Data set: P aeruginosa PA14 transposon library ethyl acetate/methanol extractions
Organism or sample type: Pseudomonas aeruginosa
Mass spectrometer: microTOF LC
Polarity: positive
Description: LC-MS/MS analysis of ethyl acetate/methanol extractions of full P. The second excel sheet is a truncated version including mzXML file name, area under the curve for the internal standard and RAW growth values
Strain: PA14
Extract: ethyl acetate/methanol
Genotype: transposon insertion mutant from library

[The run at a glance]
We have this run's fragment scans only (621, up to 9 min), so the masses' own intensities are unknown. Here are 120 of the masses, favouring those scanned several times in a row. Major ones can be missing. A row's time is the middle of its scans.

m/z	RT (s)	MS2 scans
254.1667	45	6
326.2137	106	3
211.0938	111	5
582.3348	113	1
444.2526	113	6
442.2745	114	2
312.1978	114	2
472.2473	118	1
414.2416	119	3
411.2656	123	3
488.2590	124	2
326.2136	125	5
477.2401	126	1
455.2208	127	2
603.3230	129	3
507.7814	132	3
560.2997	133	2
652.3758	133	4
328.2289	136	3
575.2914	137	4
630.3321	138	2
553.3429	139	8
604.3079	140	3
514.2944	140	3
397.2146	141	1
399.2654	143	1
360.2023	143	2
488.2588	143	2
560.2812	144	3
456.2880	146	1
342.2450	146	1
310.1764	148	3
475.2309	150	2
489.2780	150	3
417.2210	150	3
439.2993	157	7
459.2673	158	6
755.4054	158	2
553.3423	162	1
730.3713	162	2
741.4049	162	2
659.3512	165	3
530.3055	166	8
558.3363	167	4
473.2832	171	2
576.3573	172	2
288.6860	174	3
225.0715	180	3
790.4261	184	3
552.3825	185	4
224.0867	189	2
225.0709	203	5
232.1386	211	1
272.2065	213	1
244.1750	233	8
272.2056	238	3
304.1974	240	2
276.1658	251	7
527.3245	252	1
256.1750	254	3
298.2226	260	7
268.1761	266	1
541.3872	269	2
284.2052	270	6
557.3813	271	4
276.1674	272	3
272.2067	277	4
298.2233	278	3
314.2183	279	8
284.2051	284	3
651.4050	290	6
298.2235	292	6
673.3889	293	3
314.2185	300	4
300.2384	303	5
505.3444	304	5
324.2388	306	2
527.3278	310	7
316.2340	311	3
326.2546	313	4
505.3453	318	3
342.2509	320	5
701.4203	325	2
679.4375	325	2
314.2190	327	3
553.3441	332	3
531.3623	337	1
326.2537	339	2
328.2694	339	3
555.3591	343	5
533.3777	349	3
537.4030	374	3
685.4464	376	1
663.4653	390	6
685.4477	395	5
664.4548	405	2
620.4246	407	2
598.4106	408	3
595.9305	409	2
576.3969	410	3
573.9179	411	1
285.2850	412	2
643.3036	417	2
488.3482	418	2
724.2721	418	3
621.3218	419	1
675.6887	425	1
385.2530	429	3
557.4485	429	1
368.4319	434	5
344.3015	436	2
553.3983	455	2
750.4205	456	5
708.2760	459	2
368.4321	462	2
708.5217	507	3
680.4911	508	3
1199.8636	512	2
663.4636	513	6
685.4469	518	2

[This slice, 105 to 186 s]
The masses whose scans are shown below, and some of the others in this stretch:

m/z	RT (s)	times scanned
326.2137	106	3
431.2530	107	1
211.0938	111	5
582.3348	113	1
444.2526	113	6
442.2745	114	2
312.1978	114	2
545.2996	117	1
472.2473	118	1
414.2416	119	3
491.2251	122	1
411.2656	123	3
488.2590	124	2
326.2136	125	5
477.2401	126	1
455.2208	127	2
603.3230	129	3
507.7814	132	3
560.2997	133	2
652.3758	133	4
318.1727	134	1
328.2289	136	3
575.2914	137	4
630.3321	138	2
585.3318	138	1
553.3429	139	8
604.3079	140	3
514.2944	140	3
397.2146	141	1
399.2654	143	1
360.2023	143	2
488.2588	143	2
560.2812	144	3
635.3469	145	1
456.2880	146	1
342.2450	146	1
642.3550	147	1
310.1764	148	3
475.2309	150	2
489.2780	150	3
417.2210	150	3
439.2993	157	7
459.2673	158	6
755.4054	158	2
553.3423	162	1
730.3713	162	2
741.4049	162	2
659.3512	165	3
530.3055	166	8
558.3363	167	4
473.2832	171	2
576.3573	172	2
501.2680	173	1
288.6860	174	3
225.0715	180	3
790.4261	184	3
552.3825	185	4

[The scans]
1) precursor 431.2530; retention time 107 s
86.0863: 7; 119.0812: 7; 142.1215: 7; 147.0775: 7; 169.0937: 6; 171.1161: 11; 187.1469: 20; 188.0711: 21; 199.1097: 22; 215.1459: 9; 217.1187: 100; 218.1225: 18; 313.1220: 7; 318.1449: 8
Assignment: C19H35N4O7+; most likely C19H34N4O7 as [M+H]+. No structure assigned. Confidence 0.88. Likely class: Polypeptides. This scan alone may not settle the call.
Peak assignments:
  119.0812: C4H11N2O2+
  142.1215: C8H16NO+
  147.0775: C5H11N2O3+
  171.1161: C13H15+
  187.1469: C14H19+
  188.0711: C11H10NO2+
  217.1187: C9H17N2O4+
  318.1449: C16H20N3O4+

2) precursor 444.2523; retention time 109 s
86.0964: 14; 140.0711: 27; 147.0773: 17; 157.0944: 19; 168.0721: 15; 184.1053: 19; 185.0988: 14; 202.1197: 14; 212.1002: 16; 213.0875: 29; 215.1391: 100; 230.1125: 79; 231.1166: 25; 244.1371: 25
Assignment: C19H34N5O7+; most likely C19H33N5O7 as [M+H]+. No structure assigned. Confidence 0.87.
Peak assignments:
  86.0964: C5H12N+
  140.0711: C7H10NO2+
  147.0773: C5H11N2O3+
  202.1197: C8H16N3O3+
  213.0875: C9H13N2O4+
  215.1391: C10H19N2O3+
  230.1125: C9H16N3O4+
Ranked candidates for C19H33N5O7 [M+H]+:
  CC(C)C(NC(=O)C1CCCN1C(=O)C(NC(=O)C(N)CCC(N)=O)C(C)O)C(=O)O (in silico) (14%)
  CC(C)C(NC(=O)C1CCCN1C(=O)C(CCC(N)=O)NC(=O)C(N)C(C)O)C(=O)O (in silico) (3%)
  other (83%)

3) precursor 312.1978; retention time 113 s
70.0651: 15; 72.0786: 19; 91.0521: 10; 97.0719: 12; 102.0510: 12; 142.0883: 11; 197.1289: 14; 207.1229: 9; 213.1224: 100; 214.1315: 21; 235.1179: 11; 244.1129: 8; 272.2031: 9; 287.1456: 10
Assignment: Best ion formula, uncertain: C20H26NO2+. This scan alone may not settle the call. Much of the strong signal is not assigned to this ion.

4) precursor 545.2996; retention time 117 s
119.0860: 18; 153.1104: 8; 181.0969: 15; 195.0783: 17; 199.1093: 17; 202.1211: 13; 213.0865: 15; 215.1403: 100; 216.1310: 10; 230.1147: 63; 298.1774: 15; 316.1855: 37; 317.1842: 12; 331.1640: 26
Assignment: Best ion formula, uncertain: C23H41N6O9+. This scan alone may not settle the call. Confidence 0.65.
Peak assignments:
  119.0860: C9H11+
  181.0969: C9H13N2O2+
  199.1093: C9H15N2O3+
  215.1403: C10H19N2O3+
  230.1147: C9H16N3O4+
  331.1640: C13H23N4O6+
Ranked candidates for C23H40N6O9 [M+H]+:
  CC(C)C(NC(=O)C1CCCN1C(=O)C(NC(=O)C(CCC(N)=O)NC(=O)C(N)C(C)O)C(C)O)C(=O)O (in silico) (12%)
  other (88%)

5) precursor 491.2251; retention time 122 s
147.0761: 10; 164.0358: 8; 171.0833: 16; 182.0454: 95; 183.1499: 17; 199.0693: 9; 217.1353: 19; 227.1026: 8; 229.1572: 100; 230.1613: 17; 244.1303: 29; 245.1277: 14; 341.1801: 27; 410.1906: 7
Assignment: Best ion formula, uncertain: C22H31N6O7+. This ion alone may not settle the call. Confidence 0.61.
Peak assignments:
  147.0761: C5H11N2O3+
  164.0358: C8H6NO3+
  183.1499: C10H19N2O+
  217.1353: C13H17N2O+
  245.1277: C14H17N2O2+
  410.1906: C19H28N3O7+ loss of C3H3N3

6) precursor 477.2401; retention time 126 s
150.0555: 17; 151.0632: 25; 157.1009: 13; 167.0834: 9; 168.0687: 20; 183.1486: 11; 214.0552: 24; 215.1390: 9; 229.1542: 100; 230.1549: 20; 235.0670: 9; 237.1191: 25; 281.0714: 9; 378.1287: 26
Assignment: C20H37N4O7S+; most likely C20H36N4O7S as [M+H]+. No structure assigned. This scan alone may not settle the call. Confidence 0.77.
Peak assignments:
  150.0555: C8H8NO2+
  157.1009: C12H13+
  168.0687: C5H14NO3S+
  183.1486: C10H19N2O+
  215.1390: C10H19N2O3+
  229.1542: C11H21N2O3+
  281.0714: C10H17O7S+ loss of C10H20N4
  378.1287: C14H24N3O7S+ loss of C6H13N

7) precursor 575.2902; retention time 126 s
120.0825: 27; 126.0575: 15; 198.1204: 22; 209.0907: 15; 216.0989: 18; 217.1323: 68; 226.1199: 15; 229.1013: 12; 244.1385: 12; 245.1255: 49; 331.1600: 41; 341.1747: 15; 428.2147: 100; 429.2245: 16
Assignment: [M+H]+ of C27H38N6O8; a weak lead is NC(=O)CCC(NC(=O)C1CCCN1C(=O)C1CCCN1C(=O)C(N)Cc1ccccc1)C(=O)NC(CO)C(=O)O or something close to it. This scan alone may not settle the call. Confidence 0.59.
Peak assignments:
  120.0825: C8H10N+
  216.0989: C8H14N3O4+
  217.1323: C13H17N2O+
  244.1385: C9H18N5O3+
  429.2245: C21H29N6O4+ loss of C6H10O4

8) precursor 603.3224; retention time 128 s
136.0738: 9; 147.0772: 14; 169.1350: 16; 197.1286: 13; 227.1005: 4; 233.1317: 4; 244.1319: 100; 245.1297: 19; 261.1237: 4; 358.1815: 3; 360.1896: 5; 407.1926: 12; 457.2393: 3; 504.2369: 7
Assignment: Best ion formula, uncertain: C29H43N6O8+. This scan alone may not settle the call. Confidence 0.67.
Peak assignments:
  147.0772: C5H11N2O3+
  169.1350: C9H17N2O+
  197.1286: C10H17N2O2+
  261.1237: C14H17N2O3+
  504.2369: C25H34N3O8+ loss of C4H9N3
Ranked candidates for C29H42N6O8 [M+H]+:
  CC(C)C(N)C(=O)N1CCCC1C(=O)NC(Cc1ccc(O)cc1)C(=O)N1CCCC1C(=O)NC(CCC(N)=O)C(=O)O (24%)
  CC(C)C(NC(=O)C1CCCN1)C(=O)NC(Cc1ccc(O)cc1)C(=O)NC(CCC(N)=O)C(=O)N1CCCC1C(=O)O (in silico) (3%)
  other (73%)

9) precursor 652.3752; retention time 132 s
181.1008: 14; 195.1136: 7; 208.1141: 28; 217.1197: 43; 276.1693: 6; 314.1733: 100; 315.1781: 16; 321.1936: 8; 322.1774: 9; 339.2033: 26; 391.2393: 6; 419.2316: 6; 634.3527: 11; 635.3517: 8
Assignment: C30H50N7O9+; most likely C30H49N7O9 as [M+H]+. No structure assigned. Confidence 0.88. Likely class: Polypeptides.
Peak assignments:
  181.1008: C14H13+
  195.1136: C10H15N2O2+
  391.2393: C18H35N2O7+
  634.3527: C30H48N7O8+ loss of H2O
Ranked candidates for C30H49N7O9 [M+H]+:
  CC(C)CC(NC(=O)C1CCCN1C(=O)C(N)CCC(N)=O)C(=O)N1CCCC1C(=O)N1CCCC1C(=O)NC(C(=O)O)C(C)O (in silico) (13%)
  other (87%)

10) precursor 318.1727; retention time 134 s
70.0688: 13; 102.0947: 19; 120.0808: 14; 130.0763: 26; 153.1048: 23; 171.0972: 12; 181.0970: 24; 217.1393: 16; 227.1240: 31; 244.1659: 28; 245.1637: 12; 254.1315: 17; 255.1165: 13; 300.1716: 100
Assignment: Best ion formula, uncertain: C18H24NO4+. This scan alone may not settle the call. Much of the strong signal is not assigned to this ion.

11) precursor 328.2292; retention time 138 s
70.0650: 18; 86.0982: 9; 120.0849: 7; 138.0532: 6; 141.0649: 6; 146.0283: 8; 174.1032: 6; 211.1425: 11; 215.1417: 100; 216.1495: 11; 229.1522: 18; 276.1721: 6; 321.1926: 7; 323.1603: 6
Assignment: Best ion formula, uncertain: C21H30NO2+. The call may need more than this one scan. Confidence 0.57.
Peak assignments:
  70.0650: C4H8N+
  86.0982: C5H12N+
  138.0532: C7H8NO2+ loss of C14H22
  215.1417: C15H19O+ loss of C6H11NO
  276.1721: C20H22N+
Ranked candidates for C21H29NO2 [M+H]+:
  1-hydroxy-3-methyl-2-[(E)-undec-2-enyl]quinolin-4-one, CCCCCCCCC=CCc1c(C)c(=O)c2ccccc2n1O (6%)
  CCCCCCC=CCCCCc1cc(O)c2ccccc2[n+]1[O-] (in silico) (6%)
  other (88%)

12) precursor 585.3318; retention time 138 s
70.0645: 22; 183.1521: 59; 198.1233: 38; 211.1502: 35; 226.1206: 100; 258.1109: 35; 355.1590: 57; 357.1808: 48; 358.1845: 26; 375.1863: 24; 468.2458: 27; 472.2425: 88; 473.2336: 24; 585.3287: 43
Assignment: Best ion formula, uncertain: C26H45N6O9+. This scan alone may not settle the call. Confidence 0.70.
Peak assignments:
  70.0645: C4H8N+
  198.1233: C9H16N3O2+
  357.1808: C15H25N4O6+
  468.2458: C21H34N5O7+ loss of C5H11NO2
  585.3287: precursor

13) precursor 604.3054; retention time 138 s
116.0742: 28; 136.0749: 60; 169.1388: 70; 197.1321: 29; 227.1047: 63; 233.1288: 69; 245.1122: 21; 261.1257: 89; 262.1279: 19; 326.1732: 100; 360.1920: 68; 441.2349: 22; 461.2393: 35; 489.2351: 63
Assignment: [M+H]+ of C29H41N5O9; probably beta-casochemotide-1, CC(C)C(NC(=O)C1CCCN1C(=O)C(N)Cc1ccc(O)cc1)C(=O)NC(CCC(=O)O)C(=O)N1CCCC1C(=O)O or a near isomer. Confidence 0.73. Likely class: Polypeptides.
Peak assignments:
  136.0749: C8H10NO+
  197.1321: C15H17+
  233.1288: C13H17N2O2+
  245.1122: C10H17N2O5+
  489.2351: C24H33N4O7+ loss of C5H9NO2

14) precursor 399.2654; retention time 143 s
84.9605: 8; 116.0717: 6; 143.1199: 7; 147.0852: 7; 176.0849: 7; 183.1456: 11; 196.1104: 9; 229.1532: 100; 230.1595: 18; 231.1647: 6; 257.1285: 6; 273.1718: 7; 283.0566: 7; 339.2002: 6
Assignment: Best ion formula, uncertain: C19H35N4O5+. This scan alone may not settle the call. Confidence 0.81.
Peak assignments:
  116.0717: C5H10NO2+
  196.1104: C14H14N+
  229.1532: C11H21N2O3+ loss of C8H14N2O2
  339.2002: C16H27N4O4+ loss of C3H8O
Ranked candidates for C19H34N4O5 [M+H]+:
  CCC(C)C(NC(=O)C1CCCN1C(=O)C(NC(=O)C(C)N)C(C)C)C(=O)O (10%)
  other (90%)

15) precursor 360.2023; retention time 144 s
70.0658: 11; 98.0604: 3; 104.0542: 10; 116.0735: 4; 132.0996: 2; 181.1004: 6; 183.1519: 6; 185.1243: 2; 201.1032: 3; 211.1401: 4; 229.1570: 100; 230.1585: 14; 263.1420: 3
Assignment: Best ion formula, uncertain: C17H30NO7+. The call may need more than this one scan. Confidence 0.69.
Peak assignments:
  70.0658: C4H8N+
  181.1004: C14H13+
  229.1570: C16H21O+

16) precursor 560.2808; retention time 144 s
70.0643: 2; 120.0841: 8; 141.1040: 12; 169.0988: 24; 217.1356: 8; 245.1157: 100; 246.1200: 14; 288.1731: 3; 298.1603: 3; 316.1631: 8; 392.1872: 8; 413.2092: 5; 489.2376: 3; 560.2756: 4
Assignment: [M+H]+ of C27H37N5O8; probably CC(N)C(=O)N1CCCC1C(=O)NC(Cc1ccccc1)C(=O)N1CCCC1C(=O)NC(CCC(=O)O)C(=O)O or a near isomer. Confidence 0.77.
Peak assignments:
  141.1040: C7H13N2O+
  169.0988: C8H13N2O2+
  217.1356: C13H17N2O+
  392.1872: C24H26NO4+ loss of C3H12N4O4
  413.2092: C23H29N2O5+ loss of C4H9N3O3
  560.2756: precursor

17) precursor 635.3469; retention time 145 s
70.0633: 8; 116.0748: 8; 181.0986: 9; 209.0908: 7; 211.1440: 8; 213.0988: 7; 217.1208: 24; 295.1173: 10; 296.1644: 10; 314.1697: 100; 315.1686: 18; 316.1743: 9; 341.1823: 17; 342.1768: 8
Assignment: Best ion formula, uncertain: C30H47N6O9+. This scan alone may not settle the call. Confidence 0.70.
Peak assignments:
  70.0633: C4H8N+
  181.0986: C9H13N2O2+
  209.0908: C10H13N2O3+
  211.1440: C11H19N2O2+
  296.1644: C19H22NO2+

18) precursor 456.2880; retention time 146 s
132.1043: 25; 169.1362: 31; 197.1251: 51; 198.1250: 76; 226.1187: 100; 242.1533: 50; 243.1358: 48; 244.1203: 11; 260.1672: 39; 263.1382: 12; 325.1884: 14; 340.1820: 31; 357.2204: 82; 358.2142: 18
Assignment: C21H38N5O6+; most likely C21H37N5O6 as [M+H]+. No structure assigned. This scan alone may not settle the call. Confidence 0.83.
Peak assignments:
  197.1251: C5H17N4O4+
  226.1187: C10H16N3O3+
  242.1533: C16H20NO+
  260.1672: C16H22NO2+ loss of C5H16N4O4
  263.1382: C14H19N2O3+ loss of C7H19N3O3
  358.2142: C20H28N3O3+
Ranked candidates for C21H37N5O6 [M+H]+:
  CC(C)CC(NC(=O)C(CCC(N)=O)NC(=O)C1CCCN1C(=O)C(N)C(C)C)C(=O)O (in silico) (12%)
  CCC(C)C(NC(=O)C(CCC(N)=O)NC(=O)C1CCCN1C(=O)C(N)C(C)C)C(=O)O (in silico) (4%)
  other (84%)

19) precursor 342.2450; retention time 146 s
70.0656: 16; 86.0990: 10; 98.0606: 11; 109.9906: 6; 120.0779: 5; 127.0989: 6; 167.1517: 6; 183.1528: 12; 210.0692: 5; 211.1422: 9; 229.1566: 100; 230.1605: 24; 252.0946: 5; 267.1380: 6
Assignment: Best ion formula, uncertain: C22H32NO2+. This scan alone may not settle the call. Confidence 0.64.
Peak assignments:
  70.0656: C4H8N+
  98.0606: C5H8NO+
  229.1566: C16H21O+ loss of C6H11NO

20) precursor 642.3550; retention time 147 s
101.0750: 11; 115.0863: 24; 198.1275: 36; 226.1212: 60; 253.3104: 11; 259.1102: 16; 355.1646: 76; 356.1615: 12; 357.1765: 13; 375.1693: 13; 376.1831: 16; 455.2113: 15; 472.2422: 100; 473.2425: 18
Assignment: Best ion formula, uncertain: C28H48N7O10+. This scan alone may not settle the call. Confidence 0.65.
Peak assignments:
  115.0863: C5H11N2O+
  198.1275: C14H16N+
  355.1646: C15H23N4O6+

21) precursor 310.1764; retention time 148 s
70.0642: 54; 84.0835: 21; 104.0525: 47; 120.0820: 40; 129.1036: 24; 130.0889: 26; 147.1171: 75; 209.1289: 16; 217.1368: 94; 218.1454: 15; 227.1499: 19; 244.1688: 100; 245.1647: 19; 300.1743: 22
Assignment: Best ion formula, uncertain: C15H24N3O4+. The call may need more than this one scan.

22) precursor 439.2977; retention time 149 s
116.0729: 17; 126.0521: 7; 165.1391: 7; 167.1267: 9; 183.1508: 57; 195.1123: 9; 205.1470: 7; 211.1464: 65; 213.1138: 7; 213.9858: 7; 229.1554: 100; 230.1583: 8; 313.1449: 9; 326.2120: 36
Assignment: C22H39N4O5+; most likely C22H38N4O5 as [M+H]+. No structure assigned. This scan alone may not settle the call. Confidence 0.82.
Peak assignments:
  165.1391: C10H17N2+
  183.1508: C10H19N2O+
  195.1123: C10H15N2O2+
  229.1554: C11H21N2O3+
  326.2120: C21H28NO2+

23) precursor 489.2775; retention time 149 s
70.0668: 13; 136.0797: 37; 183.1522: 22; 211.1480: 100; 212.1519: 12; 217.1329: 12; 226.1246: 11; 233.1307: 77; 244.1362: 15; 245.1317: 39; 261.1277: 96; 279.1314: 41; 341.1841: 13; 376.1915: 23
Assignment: Best ion formula, uncertain: C25H37N4O6+. This scan alone may not settle the call. Confidence 0.58.
Peak assignments:
  70.0668: C4H8N+
  211.1480: C16H19+
  217.1329: C13H17N2O+
  226.1246: C15H16NO+
  245.1317: C19H17+
  261.1277: C19H17O+
  376.1915: C24H26NO3+
Ranked candidates for C25H36N4O6 [M+H]+:
  CC(C)CC(N)C(=O)N1CCCC1C(=O)NC(Cc1ccc(O)cc1)C(=O)N1CCCC1C(=O)O (18%)
  CCC(C)C(N)C(=O)N1CCCC1C(=O)NC(Cc1ccc(O)cc1)C(=O)N1CCCC1C(=O)O (in silico) (3%)
  other (79%)

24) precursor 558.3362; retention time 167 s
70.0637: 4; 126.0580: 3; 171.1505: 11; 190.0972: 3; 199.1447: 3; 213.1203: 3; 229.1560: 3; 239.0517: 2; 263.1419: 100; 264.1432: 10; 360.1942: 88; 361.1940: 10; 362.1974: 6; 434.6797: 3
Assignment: [M+H]+ of C29H43N5O6; probably CC(C)C(N)C(=O)NC(C(=O)N1CCCC1C(=O)N1CCCC1C(=O)NC(Cc1ccccc1)C(=O)O)C(C)C or a near isomer. Confidence 0.77.
Peak assignments:
  70.0637: C4H8N+
  171.1505: C9H19N2O+
  360.1942: C19H26N3O4+ loss of C10H18N2O2

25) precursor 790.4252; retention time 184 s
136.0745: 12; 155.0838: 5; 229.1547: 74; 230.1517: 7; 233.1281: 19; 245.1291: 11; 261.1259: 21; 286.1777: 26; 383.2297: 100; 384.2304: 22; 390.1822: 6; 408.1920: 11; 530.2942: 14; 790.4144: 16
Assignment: [M+H]+ of C41H55N7O9; a weak lead is CCC(C)C(NC(=O)C1CCCN1C(=O)CNC(=O)C1CCCN1C(=O)C(Cc1ccccc1)NC(=O)C1CCCN1C(=O)C(N)Cc1ccc(O)cc1)C(=O)O or something close to it. Confidence 0.68.
Peak assignments:
  136.0745: C8H10NO+
  155.0838: C12H11+
  229.1547: C11H21N2O3+
  233.1281: C13H17N2O2+
  245.1291: C14H17N2O2+
  790.4144: precursor

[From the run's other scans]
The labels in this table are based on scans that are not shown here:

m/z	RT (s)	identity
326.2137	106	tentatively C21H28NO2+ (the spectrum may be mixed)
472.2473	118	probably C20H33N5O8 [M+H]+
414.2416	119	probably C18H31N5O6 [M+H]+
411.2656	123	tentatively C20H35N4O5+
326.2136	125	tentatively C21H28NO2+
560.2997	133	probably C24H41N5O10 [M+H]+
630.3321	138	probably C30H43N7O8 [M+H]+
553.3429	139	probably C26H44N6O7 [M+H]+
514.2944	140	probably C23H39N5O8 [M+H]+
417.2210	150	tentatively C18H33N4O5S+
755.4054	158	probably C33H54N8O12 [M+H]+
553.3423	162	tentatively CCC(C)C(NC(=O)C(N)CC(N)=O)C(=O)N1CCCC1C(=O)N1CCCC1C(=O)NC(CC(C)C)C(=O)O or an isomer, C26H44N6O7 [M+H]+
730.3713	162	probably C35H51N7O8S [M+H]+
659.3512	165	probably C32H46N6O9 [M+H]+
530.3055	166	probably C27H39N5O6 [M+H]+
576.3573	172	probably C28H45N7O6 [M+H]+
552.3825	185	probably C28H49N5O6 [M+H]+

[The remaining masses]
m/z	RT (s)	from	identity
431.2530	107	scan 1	probably C19H34N4O7 [M+H]+
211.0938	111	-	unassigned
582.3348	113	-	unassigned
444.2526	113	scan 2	probably C19H33N5O7 [M+H]+
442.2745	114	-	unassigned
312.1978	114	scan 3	tentatively C20H26NO2+ (the spectrum may be mixed)
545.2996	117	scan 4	tentatively C23H41N6O9+
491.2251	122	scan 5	tentatively C22H31N6O7+
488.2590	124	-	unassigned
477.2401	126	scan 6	probably C20H36N4O7S [M+H]+
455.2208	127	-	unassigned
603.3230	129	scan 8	tentatively C29H43N6O8+
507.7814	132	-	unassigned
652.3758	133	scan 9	probably C30H49N7O9 [M+H]+
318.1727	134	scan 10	tentatively C18H24NO4+ (the spectrum may be mixed)
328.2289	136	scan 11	tentatively C21H30NO2+
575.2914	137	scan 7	tentatively NC(=O)CCC(NC(=O)C1CCCN1C(=O)C1CCCN1C(=O)C(N)Cc1ccccc1)C(=O)NC(CO)C(=O)O or an isomer, C27H38N6O8 [M+H]+
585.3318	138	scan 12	tentatively C26H45N6O9+
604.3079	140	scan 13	likely beta-casochemotide-1 or an isomer, C29H41N5O9 [M+H]+
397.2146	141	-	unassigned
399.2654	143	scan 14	tentatively C19H35N4O5+
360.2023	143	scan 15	tentatively C17H30NO7+
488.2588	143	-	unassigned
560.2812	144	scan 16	likely CC(N)C(=O)N1CCCC1C(=O)NC(Cc1ccccc1)C(=O)N1CCCC1C(=O)NC(CCC(=O)O)C(=O)O or an isomer, C27H37N5O8 [M+H]+
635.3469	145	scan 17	tentatively C30H47N6O9+
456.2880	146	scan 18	probably C21H37N5O6 [M+H]+
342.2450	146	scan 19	tentatively C22H32NO2+
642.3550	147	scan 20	tentatively C28H48N7O10+
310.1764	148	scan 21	tentatively C15H24N3O4+
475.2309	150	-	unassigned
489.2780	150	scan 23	tentatively C25H37N4O6+
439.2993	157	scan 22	probably C22H38N4O5 [M+H]+
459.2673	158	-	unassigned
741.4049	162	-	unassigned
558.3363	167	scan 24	likely CC(C)C(N)C(=O)NC(C(=O)N1CCCC1C(=O)N1CCCC1C(=O)NC(Cc1ccccc1)C(=O)O)C(C)C or an isomer, C29H43N5O6 [M+H]+
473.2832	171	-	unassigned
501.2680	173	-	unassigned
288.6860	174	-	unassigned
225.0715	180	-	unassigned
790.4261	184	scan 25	tentatively CCC(C)C(NC(=O)C1CCCN1C(=O)CNC(=O)C1CCCN1C(=O)C(Cc1ccccc1)NC(=O)C1CCCN1C(=O)C(N)Cc1ccc(O)cc1)C(=O)O or an isomer, C41H55N7O9 [M+H]+